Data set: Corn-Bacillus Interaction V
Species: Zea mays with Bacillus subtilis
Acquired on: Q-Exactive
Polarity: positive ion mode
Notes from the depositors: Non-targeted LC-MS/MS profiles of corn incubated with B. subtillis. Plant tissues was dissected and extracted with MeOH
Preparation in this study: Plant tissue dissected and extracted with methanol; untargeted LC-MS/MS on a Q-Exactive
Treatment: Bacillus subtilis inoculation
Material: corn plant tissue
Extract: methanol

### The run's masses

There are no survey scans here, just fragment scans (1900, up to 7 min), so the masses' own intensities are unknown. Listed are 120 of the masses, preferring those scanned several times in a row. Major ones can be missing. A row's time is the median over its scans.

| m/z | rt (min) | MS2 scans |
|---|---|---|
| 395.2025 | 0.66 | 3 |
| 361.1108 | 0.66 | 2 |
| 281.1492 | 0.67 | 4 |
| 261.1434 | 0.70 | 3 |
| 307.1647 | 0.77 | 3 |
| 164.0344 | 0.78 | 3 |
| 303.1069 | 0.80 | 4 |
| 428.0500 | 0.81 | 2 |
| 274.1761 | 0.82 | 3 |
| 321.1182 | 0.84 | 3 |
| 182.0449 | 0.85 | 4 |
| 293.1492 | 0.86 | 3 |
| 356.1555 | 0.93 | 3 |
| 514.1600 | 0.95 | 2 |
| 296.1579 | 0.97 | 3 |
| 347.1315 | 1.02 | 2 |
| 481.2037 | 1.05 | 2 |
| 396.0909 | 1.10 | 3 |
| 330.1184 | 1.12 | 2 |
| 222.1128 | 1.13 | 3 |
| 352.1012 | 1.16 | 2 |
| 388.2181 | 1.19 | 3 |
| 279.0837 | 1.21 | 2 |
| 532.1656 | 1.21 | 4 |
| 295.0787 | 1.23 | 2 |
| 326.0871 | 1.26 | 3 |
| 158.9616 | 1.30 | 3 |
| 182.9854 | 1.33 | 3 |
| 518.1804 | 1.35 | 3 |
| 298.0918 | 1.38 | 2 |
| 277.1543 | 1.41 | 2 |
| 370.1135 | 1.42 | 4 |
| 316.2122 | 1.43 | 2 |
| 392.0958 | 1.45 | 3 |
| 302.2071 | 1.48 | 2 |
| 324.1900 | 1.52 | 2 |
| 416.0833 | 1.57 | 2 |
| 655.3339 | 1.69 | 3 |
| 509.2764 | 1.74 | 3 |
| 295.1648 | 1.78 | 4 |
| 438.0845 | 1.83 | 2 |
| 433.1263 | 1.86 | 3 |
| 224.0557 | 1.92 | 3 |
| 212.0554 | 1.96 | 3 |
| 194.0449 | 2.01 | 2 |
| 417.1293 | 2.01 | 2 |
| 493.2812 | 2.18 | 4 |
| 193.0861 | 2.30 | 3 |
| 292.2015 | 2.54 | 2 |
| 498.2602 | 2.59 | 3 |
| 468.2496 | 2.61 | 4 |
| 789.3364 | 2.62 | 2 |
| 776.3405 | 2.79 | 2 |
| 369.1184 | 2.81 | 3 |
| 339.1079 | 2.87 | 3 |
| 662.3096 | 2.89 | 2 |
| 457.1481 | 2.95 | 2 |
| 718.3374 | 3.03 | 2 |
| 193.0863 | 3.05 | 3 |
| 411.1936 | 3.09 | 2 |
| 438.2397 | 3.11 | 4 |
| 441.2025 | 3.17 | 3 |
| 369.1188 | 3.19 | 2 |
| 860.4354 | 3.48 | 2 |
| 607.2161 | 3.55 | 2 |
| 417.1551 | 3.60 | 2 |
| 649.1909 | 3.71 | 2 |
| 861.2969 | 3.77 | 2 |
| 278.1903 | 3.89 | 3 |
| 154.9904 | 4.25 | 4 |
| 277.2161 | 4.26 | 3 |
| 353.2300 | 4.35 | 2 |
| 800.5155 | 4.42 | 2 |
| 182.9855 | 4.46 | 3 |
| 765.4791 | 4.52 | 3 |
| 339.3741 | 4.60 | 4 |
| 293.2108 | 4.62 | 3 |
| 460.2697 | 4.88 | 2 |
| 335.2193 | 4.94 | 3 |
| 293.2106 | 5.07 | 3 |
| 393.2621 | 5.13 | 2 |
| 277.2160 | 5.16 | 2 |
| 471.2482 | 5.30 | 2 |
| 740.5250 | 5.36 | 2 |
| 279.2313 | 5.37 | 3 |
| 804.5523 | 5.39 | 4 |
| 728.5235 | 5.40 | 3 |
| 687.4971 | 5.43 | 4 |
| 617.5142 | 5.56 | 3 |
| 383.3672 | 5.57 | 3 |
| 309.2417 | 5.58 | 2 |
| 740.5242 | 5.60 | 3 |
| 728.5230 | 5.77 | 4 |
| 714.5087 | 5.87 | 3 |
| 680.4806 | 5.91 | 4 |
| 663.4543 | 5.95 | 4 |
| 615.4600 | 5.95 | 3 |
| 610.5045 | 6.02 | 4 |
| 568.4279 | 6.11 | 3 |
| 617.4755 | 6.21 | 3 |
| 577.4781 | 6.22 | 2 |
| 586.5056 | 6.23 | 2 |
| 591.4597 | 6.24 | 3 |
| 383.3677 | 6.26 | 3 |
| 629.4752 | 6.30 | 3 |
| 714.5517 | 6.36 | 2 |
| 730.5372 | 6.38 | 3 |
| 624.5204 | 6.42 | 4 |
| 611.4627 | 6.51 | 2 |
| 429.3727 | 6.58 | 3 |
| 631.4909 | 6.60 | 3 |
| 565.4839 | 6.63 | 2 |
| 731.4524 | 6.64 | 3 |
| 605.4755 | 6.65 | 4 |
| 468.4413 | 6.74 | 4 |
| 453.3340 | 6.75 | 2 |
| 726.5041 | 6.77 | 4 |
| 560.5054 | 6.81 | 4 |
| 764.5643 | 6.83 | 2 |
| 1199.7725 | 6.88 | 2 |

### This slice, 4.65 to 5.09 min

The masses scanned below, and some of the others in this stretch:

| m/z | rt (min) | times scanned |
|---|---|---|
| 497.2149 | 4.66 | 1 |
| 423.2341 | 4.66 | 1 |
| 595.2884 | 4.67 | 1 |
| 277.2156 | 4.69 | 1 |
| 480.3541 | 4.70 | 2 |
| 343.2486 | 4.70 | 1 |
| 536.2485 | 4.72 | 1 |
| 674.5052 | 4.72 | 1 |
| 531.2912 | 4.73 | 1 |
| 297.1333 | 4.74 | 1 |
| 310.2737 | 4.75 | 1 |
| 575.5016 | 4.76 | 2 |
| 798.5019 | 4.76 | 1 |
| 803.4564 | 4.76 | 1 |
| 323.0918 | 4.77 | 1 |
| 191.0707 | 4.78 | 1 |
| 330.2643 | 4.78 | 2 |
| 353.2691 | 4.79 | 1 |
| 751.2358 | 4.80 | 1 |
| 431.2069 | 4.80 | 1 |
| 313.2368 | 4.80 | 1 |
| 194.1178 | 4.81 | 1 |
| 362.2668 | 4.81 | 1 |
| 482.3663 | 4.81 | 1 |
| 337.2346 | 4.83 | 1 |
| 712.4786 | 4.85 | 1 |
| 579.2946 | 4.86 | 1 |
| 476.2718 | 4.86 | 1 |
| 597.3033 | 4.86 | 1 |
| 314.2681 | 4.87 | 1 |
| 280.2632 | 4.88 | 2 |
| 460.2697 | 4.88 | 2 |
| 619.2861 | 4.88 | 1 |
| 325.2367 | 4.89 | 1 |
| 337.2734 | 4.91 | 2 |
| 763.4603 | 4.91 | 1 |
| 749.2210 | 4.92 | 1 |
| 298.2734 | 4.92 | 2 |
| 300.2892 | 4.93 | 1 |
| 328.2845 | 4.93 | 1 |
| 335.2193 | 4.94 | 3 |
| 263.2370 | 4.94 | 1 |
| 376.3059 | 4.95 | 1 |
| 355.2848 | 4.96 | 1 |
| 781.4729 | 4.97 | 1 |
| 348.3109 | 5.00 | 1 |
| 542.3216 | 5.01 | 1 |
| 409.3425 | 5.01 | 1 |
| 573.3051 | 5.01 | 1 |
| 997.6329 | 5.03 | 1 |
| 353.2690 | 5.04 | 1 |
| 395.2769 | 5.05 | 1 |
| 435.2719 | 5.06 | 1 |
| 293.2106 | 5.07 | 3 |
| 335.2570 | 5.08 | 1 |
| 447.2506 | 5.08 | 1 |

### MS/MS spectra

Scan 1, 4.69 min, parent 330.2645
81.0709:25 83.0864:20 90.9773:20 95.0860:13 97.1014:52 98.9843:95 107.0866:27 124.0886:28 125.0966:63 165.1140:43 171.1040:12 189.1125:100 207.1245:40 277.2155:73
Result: Best ion formula, uncertain: C18H36NO4+.
Annotated peaks:
  m/z 81.0709 C6H9+
  m/z 83.0864 C6H11+
  m/z 95.0860 C7H11+
  m/z 97.1014 C7H13+
  m/z 125.0966 C8H13O+
  m/z 165.1140 C10H15NO+•
  m/z 189.1125 C9H17O4+
  m/z 277.2155 C18H29O2+ (2 H2O + NH3 lost)

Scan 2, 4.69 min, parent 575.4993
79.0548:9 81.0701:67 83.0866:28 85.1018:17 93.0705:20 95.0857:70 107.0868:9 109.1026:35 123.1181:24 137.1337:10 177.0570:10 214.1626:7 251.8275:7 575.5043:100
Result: Fragments with one fitting formula: 95.0857 C7H11+, 93.0705 C7H9+, 85.1018 C6H13+, 81.0701 C6H9+, 79.0548 C6H7+.

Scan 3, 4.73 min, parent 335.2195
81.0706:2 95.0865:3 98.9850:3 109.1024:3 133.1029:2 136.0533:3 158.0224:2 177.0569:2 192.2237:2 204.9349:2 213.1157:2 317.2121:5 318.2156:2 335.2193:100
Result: Fragments with one fitting formula: 95.0865 C7H11+, 81.0706 C6H9+.

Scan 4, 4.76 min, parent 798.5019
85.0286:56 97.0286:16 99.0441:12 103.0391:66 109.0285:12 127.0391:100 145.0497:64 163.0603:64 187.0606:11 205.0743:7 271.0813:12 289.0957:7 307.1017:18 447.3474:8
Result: Ion C42H72NO13+, likely [M+NH4]+ of C42H68O13; structure open.
Annotated peaks:
  m/z 85.0286 C4H5O2+
  m/z 97.0286 C5H5O2+
  m/z 99.0441 C5H7O2+
  m/z 103.0391 C4H7O3+
  m/z 109.0285 C6H5O2+
  m/z 127.0391 C6H7O3+
  m/z 145.0497 C6H9O4+
  m/z 163.0603 C6H11O5+
  m/z 187.0606 C8H11O5+
  m/z 271.0813 C12H15O7+
  m/z 307.1017 C12H19O9+
  m/z 447.3474 C28H47O4+

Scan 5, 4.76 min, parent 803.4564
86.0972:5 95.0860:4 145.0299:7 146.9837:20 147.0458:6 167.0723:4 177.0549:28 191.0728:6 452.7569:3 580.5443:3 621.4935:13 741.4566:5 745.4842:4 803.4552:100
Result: Elutes with scan 4, and together they fit one molecule, C42H68O13, as [M+NH4]+ there and [M+Na]+ here. Without that clue: Fragments with one fitting formula: 95.0860 C7H11+, 86.0972 C5H12N+. Often a marker: 86.0972 (leucine or isoleucine immonium); isomers are possible.

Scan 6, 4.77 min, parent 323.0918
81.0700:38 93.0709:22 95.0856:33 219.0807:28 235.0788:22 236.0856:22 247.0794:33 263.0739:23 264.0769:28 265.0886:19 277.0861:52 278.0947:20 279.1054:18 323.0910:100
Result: Ion C19H15O5+, likely [M+H]+ of C19H14O5; structure open.

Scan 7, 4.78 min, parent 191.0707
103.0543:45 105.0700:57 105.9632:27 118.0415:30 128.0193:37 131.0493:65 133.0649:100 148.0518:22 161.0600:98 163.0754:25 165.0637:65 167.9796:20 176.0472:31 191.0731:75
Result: Losses from the precursor: CO to 163.0754, CH2O to 161.0600, C2H4O2 to 131.0493, C3H2O3 to 105.0700. Fragments with one fitting formula: 105.0700 C8H9+, 103.0543 C8H7+.

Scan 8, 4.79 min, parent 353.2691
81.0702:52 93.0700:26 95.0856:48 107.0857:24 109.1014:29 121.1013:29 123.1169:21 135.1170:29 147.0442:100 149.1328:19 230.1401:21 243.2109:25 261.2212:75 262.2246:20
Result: Ion C21H37O4+, likely [M+H]+ of C21H36O4; structure open.
Annotated peaks:
  m/z 81.0702 C6H9+
  m/z 93.0700 C7H9+
  m/z 95.0856 C7H11+
  m/z 107.0857 C8H11+
  m/z 109.1014 C8H13+
  m/z 121.1013 C9H13+
  m/z 123.1169 C9H15+
  m/z 135.1170 C10H15+
  m/z 147.0442 C9H7O2+
  m/z 149.1328 C11H17+
  m/z 243.2109 C18H27+
  m/z 261.2212 C18H29O+ (C3H8O3 lost)

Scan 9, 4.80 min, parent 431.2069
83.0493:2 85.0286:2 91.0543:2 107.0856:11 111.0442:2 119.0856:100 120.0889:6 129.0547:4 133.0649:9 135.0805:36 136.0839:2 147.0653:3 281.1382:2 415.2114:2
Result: Best ion formula, uncertain: C24H31O7+.
Annotated peaks:
  m/z 107.0856 C8H11+
  m/z 119.0856 C9H11+
  m/z 133.0649 C9H9O+
  m/z 135.0805 C9H11O+

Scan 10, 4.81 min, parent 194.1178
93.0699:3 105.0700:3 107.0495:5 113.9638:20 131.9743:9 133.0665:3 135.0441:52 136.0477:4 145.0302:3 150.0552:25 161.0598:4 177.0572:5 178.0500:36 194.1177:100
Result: Ion C11H16NO2+, likely [M+H]+ of C11H15NO2; structure open.
Annotated peaks:
  m/z 93.0699 C7H9+
  m/z 105.0700 C8H9+ (C3H7NO2 lost)
  m/z 107.0495 C7H7O+ (C4H9NO lost)
  m/z 135.0441 C8H7O2+ (C3H9N lost)
  m/z 150.0552 C8H8NO2+ (C3H8 lost)
  m/z 194.1177 C11H16NO2+ precursor

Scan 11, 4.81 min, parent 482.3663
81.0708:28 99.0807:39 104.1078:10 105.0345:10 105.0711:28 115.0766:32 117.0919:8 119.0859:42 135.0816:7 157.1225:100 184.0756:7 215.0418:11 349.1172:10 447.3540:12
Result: Ion C24H52NO8+, likely [M+NH4]+ of C24H48O8; structure open. Likely class: Organooxygen compounds.
Annotated peaks:
  m/z 81.0708 C6H9+
  m/z 99.0807 C6H11O+
  m/z 105.0345 C7H5O+
  m/z 117.0919 C6H13O2+
  m/z 119.0859 C9H11+
  m/z 157.1225 C9H17O2+
Possible structures for C24H48O8 [M+NH4]+ (probability):
  C=CCOCC(C)OCC(C)OCC(C)OCC(C)OCC(C)OCC(C)OCC(C)O (in silico) (18%)
  C=CCOC(C)COC(C)COC(C)COC(C)COC(C)COC(C)COC(C)CO (in silico) (3%)
  not listed (79%)

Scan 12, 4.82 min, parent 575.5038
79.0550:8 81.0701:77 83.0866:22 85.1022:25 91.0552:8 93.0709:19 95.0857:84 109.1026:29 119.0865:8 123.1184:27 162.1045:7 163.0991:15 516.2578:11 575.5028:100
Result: Best ion formula, uncertain: C37H67O4+. This spectrum alone may not be enough to confirm it.
Annotated peaks:
  m/z 79.0550 C6H7+
  m/z 81.0701 C6H9+
  m/z 85.1022 C6H13+
  m/z 91.0552 C7H7+
  m/z 93.0709 C7H9+
  m/z 95.0857 C7H11+
  m/z 119.0865 C9H11+
  m/z 575.5028 C37H67O4+ precursor

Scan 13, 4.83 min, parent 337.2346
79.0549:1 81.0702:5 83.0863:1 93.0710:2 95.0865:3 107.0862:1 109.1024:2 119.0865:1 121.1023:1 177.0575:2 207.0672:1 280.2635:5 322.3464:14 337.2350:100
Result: The ion is C18H34NaO4+. This scan alone may not settle the call.

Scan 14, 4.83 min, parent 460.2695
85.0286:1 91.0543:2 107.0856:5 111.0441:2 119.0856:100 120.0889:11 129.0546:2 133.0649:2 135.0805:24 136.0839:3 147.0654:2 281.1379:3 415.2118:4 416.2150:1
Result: Ion C26H38NO6+, likely [M+NH4]+ of C26H34O6; structure open. This scan alone may not settle the call.
Annotated peaks:
  m/z 107.0856 C8H11+
  m/z 119.0856 C9H11+
  m/z 135.0805 C9H11O+
  m/z 415.2118 C24H31O6+ (C2H7N lost)

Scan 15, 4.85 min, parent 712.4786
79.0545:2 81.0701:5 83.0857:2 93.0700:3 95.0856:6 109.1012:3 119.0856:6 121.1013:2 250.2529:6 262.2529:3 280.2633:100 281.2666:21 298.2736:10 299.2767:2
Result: Fragments with one fitting formula: 119.0856 C9H11+, 95.0856 C7H11+. Tentative formulas, best first: C42H66NO8+, score 0.29.

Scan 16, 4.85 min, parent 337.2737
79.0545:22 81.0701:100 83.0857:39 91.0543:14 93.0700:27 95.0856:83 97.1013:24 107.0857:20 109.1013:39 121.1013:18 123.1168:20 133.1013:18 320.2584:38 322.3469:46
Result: Fragments with one fitting formula: 133.1013 C10H13+, 123.1168 C9H15+, 121.1013 C9H13+, 109.1013 C8H13+, 107.0857 C8H11+, 97.1013 C7H13+, 95.0856 C7H11+, 93.0700 C7H9+, 91.0543 C7H7+, 83.0857 C6H11+, 81.0701 C6H9+, 79.0545 C6H7+.

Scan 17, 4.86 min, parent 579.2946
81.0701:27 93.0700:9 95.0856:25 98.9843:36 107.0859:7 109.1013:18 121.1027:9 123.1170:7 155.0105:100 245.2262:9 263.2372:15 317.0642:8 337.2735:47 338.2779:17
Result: Best ion formula, uncertain: C27H48O11P+.
Annotated peaks:
  m/z 81.0701 C6H9+
  m/z 93.0700 C7H9+
  m/z 95.0856 C7H11+
  m/z 98.9843 H4O4P+
  m/z 107.0859 C8H11+
  m/z 109.1013 C8H13+
  m/z 123.1170 C9H15+
  m/z 155.0105 C3H8O5P+
  m/z 245.2262 C18H29+
  m/z 263.2372 C18H31O+
  m/z 337.2735 C21H37O3+

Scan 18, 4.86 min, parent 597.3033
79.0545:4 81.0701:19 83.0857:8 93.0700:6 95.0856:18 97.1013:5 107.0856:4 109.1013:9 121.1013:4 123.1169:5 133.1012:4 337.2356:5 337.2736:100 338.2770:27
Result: Tentatively the lipid LPI 18:2 (C27H49O12P, [M+H]+).
Annotated peaks:
  m/z 79.0545 C6H7+
  m/z 81.0701 C6H9+
  m/z 83.0857 C6H11+
  m/z 93.0700 C7H9+
  m/z 95.0856 C7H11+
  m/z 97.1013 C7H13+
  m/z 107.0856 C8H11+
  m/z 109.1013 C8H13+
  m/z 123.1169 C9H15+
  m/z 337.2356 C20H33O4+
  m/z 337.2736 C21H37O3+

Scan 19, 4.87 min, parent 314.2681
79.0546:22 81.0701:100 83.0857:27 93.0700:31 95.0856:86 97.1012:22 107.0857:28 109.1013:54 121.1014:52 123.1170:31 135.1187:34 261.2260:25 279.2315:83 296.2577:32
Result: The ion is C18H36NO3+.
Annotated peaks:
  m/z 79.0546 C6H7+
  m/z 81.0701 C6H9+
  m/z 83.0857 C6H11+
  m/z 93.0700 C7H9+
  m/z 95.0856 C7H11+
  m/z 97.1012 C7H13+
  m/z 107.0857 C8H11+
  m/z 109.1013 C8H13+
  m/z 121.1014 C9H13+
  m/z 123.1170 C9H15+
  m/z 279.2315 C18H31O2+ (H2O + NH3 lost)
  m/z 296.2577 C18H34NO2+ (H2O lost)

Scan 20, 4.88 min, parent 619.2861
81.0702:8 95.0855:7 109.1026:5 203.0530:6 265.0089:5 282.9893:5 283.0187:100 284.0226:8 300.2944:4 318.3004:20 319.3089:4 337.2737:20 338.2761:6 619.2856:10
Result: Appears at about the same time as scan 18, and together they fit one molecule, C27H49O12P, as [M+H]+ there and [M+Na]+ here. Lipid LPI 18:2 (C27H49O12P, [M+Na]+); chains and positions are not fixed.
Annotated peaks:
  m/z 81.0702 C6H9+
  m/z 95.0855 C7H11+
  m/z 203.0530 C6H12NaO6+
  m/z 265.0089 C6H11NaO8P+
  m/z 283.0187 C6H13NaO9P+
  m/z 337.2737 C21H37O3+
  m/z 619.2856 C27H49NaO12P+ precursor

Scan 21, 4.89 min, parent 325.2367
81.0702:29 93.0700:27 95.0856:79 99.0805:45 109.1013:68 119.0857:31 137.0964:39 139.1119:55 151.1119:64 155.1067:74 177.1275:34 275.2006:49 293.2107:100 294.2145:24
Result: Tentatively the lipid FA 18:3;O2 methyl ester (C19H32O4, [M+H]+).
Annotated peaks:
  m/z 81.0702 C6H9+
  m/z 93.0700 C7H9+
  m/z 95.0856 C7H11+
  m/z 99.0805 C6H11O+
  m/z 109.1013 C8H13+
  m/z 119.0857 C9H11+
  m/z 137.0964 C9H13O+
  m/z 139.1119 C9H15O+
  m/z 151.1119 C10H15O+
  m/z 155.1067 C9H15O2+
  m/z 177.1275 C12H17O+
  m/z 275.2006 C18H27O2+
  m/z 293.2107 C18H29O3+ (CH4O lost)

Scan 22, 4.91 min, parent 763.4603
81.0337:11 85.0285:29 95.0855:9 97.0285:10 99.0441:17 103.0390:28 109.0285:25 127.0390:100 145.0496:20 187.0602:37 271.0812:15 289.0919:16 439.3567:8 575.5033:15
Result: The ion is C42H67O12+.
Annotated peaks:
  m/z 81.0337 C5H5O+
  m/z 85.0285 C4H5O2+
  m/z 95.0855 C7H11+
  m/z 97.0285 C5H5O2+
  m/z 99.0441 C5H7O2+
  m/z 103.0390 C4H7O3+
  m/z 109.0285 C6H5O2+
  m/z 127.0390 C6H7O3+
  m/z 145.0496 C6H9O4+
  m/z 187.0602 C8H11O5+
  m/z 271.0812 C12H15O7+
  m/z 289.0919 C12H17O8+
  m/z 439.3567 C30H47O2+

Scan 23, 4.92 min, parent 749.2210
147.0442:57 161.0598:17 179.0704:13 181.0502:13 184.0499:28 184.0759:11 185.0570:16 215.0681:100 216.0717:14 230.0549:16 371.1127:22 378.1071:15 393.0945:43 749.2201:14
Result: Ion C40H38NaO13+, likely [M+Na]+ of C40H38O13; structure open.
Annotated peaks:
  m/z 147.0442 C9H7O2+
  m/z 161.0598 C10H9O2+
  m/z 179.0704 C10H11O3+
  m/z 181.0502 C9H9O4+
  m/z 184.0499 C10H9NaO2+•
  m/z 185.0570 C10H10NaO2+
  m/z 215.0681 C11H12NaO3+
  m/z 230.0549 C11H11NaO4+•
  m/z 371.1127 C20H19O7+
  m/z 378.1071 C20H19NaO6+•
  m/z 393.0945 C20H18NaO7+
  m/z 749.2201 C40H38NaO13+ precursor

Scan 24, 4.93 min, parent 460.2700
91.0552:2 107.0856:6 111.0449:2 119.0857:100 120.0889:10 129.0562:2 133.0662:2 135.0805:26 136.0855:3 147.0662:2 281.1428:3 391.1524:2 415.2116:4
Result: Ion C26H38NO6+, likely [M+NH4]+ of C26H34O6; structure open. This scan alone may not settle the call.
Annotated peaks:
  m/z 107.0856 C8H11+
  m/z 119.0857 C9H11+
  m/z 135.0805 C9H11O+

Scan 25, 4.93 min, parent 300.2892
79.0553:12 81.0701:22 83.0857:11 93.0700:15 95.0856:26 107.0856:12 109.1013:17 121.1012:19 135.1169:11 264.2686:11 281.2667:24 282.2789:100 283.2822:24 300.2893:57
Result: The ion is C18H38NO2+.
Annotated peaks:
  m/z 81.0701 C6H9+
  m/z 83.0857 C6H11+
  m/z 93.0700 C7H9+
  m/z 95.0856 C7H11+
  m/z 107.0856 C8H11+
  m/z 109.1013 C8H13+
  m/z 121.1012 C9H13+
  m/z 135.1169 C10H15+
  m/z 264.2686 C18H34N+ (2 H2O lost)
  m/z 282.2789 C18H36NO+ (H2O lost)
  m/z 300.2893 C18H38NO2+ precursor

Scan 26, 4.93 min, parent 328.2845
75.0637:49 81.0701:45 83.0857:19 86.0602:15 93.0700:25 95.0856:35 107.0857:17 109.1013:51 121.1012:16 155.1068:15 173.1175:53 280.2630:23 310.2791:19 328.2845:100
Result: The ion is C19H38NO3+. This scan alone may not settle the call.
Annotated peaks:
  m/z 81.0701 C6H9+
  m/z 83.0857 C6H11+
  m/z 86.0602 C4H8NO+
  m/z 93.0700 C7H9+
  m/z 95.0856 C7H11+
  m/z 107.0857 C8H11+
  m/z 109.1013 C8H13+
  m/z 121.1012 C9H13+
  m/z 155.1068 C9H15O2+
  m/z 173.1175 C9H17O3+
  m/z 280.2630 C18H34NO+ (CH4O2 lost)
  m/z 328.2845 C19H38NO3+ precursor

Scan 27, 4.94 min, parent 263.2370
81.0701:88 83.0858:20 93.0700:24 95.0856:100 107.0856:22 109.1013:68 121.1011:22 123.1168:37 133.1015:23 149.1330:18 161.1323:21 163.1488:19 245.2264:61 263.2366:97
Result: The ion is C18H31O+. Likely class: Fatty Acyls.
Annotated peaks:
  m/z 81.0701 C6H9+
  m/z 83.0858 C6H11+
  m/z 93.0700 C7H9+
  m/z 95.0856 C7H11+
  m/z 107.0856 C8H11+
  m/z 109.1013 C8H13+
  m/z 121.1011 C9H13+
  m/z 123.1168 C9H15+
  m/z 133.1015 C10H13+
  m/z 149.1330 C11H17+
  m/z 161.1323 C12H17+
  m/z 163.1488 C12H19+
  m/z 245.2264 C18H29+ (H2O lost)
  m/z 263.2366 C18H31O+ precursor

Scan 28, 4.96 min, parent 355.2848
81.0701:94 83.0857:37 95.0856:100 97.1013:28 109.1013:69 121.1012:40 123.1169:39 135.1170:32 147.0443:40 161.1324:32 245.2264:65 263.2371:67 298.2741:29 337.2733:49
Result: Ion C21H39O4+, likely [M+H]+ of C21H38O4; structure open.
Annotated peaks:
  m/z 81.0701 C6H9+
  m/z 83.0857 C6H11+
  m/z 95.0856 C7H11+
  m/z 97.1013 C7H13+
  m/z 109.1013 C8H13+
  m/z 121.1012 C9H13+
  m/z 123.1169 C9H15+
  m/z 135.1170 C10H15+
  m/z 161.1324 C12H17+
  m/z 245.2264 C18H29+
  m/z 263.2371 C18H31O+ (C3H8O3 lost)
  m/z 337.2733 C21H37O3+ (H2O lost)

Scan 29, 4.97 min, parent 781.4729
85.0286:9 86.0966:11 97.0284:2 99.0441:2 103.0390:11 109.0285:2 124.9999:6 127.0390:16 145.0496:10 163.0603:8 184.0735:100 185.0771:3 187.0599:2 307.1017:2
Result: Fragments with one fitting formula: 103.0390 C4H7O3+, 86.0966 C5H12N+, 85.0286 C4H5O2+.

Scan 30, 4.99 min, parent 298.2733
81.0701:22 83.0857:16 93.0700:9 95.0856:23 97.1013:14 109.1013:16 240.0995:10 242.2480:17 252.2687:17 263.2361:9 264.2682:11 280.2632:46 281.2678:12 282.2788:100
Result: The ion is C18H36NO2+.
Annotated peaks:
  m/z 81.0701 C6H9+
  m/z 83.0857 C6H11+
  m/z 93.0700 C7H9+
  m/z 95.0856 C7H11+
  m/z 97.1013 C7H13+
  m/z 109.1013 C8H13+
  m/z 242.2480 C15H32NO+ (C3H4O lost)
  m/z 252.2687 C17H34N+ (CH2O2 lost)
  m/z 263.2361 C18H31O+ (H2O + NH3 lost)
  m/z 280.2632 C18H34NO+ (H2O lost)

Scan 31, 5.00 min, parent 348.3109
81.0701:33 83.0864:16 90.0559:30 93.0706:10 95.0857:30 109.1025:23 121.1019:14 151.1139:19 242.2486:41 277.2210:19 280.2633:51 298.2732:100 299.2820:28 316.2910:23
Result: Best ion formula, uncertain: C19H42NO4+.
Annotated peaks:
  m/z 81.0701 C6H9+
  m/z 83.0864 C6H11+
  m/z 90.0559 C3H8NO2+
  m/z 93.0706 C7H9+
  m/z 95.0857 C7H11+
  m/z 121.1019 C9H13+
  m/z 242.2486 C15H32NO+
  m/z 280.2633 C18H34NO+
  m/z 298.2732 C18H36NO2+

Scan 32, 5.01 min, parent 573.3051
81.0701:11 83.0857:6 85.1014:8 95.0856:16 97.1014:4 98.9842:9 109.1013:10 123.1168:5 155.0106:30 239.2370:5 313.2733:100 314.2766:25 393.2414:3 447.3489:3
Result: Probably LPI 16:0, C25H49O12P, as [M+H]+.
Annotated peaks:
  m/z 81.0701 C6H9+
  m/z 83.0857 C6H11+
  m/z 85.1014 C6H13+
  m/z 95.0856 C7H11+
  m/z 97.1014 C7H13+
  m/z 98.9842 H4O4P+
  m/z 109.1013 C8H13+
  m/z 123.1168 C9H15+
  m/z 155.0106 C3H8O5P+
  m/z 239.2370 C16H31O+
  m/z 313.2733 C19H37O3+

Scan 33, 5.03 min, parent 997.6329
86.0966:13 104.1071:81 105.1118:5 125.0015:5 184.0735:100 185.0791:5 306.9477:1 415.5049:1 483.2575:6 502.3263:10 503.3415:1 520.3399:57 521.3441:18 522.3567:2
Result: Fragments with one fitting formula: 104.1071 C5H14NO+, 86.0966 C5H12N+. Often a marker: 104.1071 (choline); isomers are possible.

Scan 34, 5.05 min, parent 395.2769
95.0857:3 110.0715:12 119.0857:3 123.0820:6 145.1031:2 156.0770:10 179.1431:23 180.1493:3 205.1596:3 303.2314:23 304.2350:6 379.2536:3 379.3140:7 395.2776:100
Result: Fragments with one fitting formula: 119.0857 C9H11+, 95.0857 C7H11+.

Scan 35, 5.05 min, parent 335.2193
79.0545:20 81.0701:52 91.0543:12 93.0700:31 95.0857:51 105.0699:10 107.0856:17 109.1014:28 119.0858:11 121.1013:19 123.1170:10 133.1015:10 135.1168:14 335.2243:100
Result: Fragments with one fitting formula: 135.1168 C10H15+, 133.1015 C10H13+, 123.1170 C9H15+, 121.1013 C9H13+, 119.0858 C9H11+, 109.1014 C8H13+, 107.0856 C8H11+, 105.0699 C8H9+, 95.0857 C7H11+, 93.0700 C7H9+, 91.0543 C7H7+, 81.0701 C6H9+, 79.0545 C6H7+. Often a marker: 91.0543 (benzyl or tropylium); isomers are possible. Tentative formulas, best first: C18H32NaO4+, score 0.12.

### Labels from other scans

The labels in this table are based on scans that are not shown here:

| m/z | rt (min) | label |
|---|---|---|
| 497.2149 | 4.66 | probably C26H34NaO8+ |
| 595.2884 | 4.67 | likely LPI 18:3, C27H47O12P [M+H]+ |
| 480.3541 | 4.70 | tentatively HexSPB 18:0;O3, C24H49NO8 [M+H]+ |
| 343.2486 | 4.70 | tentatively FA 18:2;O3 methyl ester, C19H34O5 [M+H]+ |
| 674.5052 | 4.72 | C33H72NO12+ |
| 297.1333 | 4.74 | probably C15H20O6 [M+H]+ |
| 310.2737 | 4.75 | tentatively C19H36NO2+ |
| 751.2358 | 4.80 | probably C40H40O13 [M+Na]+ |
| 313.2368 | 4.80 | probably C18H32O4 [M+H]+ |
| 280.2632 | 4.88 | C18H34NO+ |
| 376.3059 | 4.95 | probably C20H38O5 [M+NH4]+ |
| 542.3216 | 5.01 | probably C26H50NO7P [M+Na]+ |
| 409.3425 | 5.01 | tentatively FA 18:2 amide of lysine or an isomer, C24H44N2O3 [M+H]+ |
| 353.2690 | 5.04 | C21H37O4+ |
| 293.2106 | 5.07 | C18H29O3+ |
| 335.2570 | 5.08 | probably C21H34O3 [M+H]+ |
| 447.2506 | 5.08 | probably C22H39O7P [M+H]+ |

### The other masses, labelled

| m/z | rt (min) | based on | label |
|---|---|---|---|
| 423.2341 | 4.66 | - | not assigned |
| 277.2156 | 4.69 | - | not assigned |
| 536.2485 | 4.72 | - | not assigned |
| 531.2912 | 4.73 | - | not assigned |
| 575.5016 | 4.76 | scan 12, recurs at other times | tentatively C37H67O4+ (perhaps background, or a peak's tail) |
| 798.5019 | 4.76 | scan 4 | probably C42H68O13 [M+NH4]+ |
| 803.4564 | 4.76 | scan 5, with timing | probably [M+Na]+ of the molecule that gives 798.5019 (C42H68O13) |
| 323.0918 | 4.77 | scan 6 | probably C19H14O5 [M+H]+ |
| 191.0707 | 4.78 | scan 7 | not assigned |
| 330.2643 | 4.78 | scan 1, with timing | probably [M+NH4]+ of the molecule that gives 313.2368 (C18H32O4) |
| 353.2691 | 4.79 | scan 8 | probably C21H36O4 [M+H]+ |
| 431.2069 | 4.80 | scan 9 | tentatively C24H31O7+ |
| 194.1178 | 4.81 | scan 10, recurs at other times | probably C11H15NO2 [M+H]+ (perhaps background, or a peak's tail) |
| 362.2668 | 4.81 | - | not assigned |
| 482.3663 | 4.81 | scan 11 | probably C24H48O8 [M+NH4]+ |
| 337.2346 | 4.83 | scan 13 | probably C18H34NaO4+ |
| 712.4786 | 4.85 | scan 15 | not assigned |
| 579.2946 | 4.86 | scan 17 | tentatively C27H48O11P+ |
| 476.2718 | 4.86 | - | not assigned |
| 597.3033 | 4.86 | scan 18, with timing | probably [M+H]+ of the molecule that gives 619.2861 (LPI 18:2) |
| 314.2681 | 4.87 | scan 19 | C18H36NO3+ |
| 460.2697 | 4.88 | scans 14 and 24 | probably C26H34O6 [M+NH4]+ |
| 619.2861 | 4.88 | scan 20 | LPI 18:2, C27H49O12P [M+Na]+ |
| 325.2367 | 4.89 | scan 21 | tentatively FA 18:3;O2 methyl ester, C19H32O4 [M+H]+ |
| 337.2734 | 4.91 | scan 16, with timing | probably [M+H-H2O]+ of the molecule that gives 355.2848 (C21H38O4) |
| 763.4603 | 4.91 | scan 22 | C42H67O12+ |
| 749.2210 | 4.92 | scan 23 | probably C40H38O13 [M+Na]+ |
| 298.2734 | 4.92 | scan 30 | C18H36NO2+ |
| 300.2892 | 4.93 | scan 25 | C18H38NO2+ |
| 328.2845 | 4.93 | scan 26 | probably C19H38NO3+ |
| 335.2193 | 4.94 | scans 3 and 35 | not assigned |
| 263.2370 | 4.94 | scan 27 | C18H31O+ |
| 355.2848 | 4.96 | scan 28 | probably C21H38O4 [M+H]+ |
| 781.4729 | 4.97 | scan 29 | not assigned |
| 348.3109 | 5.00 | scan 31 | tentatively C19H42NO4+ |
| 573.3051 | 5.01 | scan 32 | likely LPI 16:0, C25H49O12P [M+H]+ |
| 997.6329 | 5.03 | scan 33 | not assigned |
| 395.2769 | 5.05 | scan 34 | not assigned |
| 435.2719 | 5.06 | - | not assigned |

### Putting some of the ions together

- At 4.76 min, 2 masses probably come from one molecule, C42H68O13: 798.5019 [M+NH4]+ and 803.4564 [M+Na]+.
- At 4.80 min, 2 masses probably come from one molecule, C18H32O4: 313.2368 [M+H]+ and 330.2643 [M+NH4]+.
- At 4.88 min, 2 masses probably come from one molecule, LPI 18:2 (C27H49O12P): 619.2861 [M+Na]+ and 597.3033 [M+H]+.
- At 4.96 min, 2 masses probably come from one molecule, C21H38O4: 355.2848 [M+H]+ and 337.2734 [M+H-H2O]+.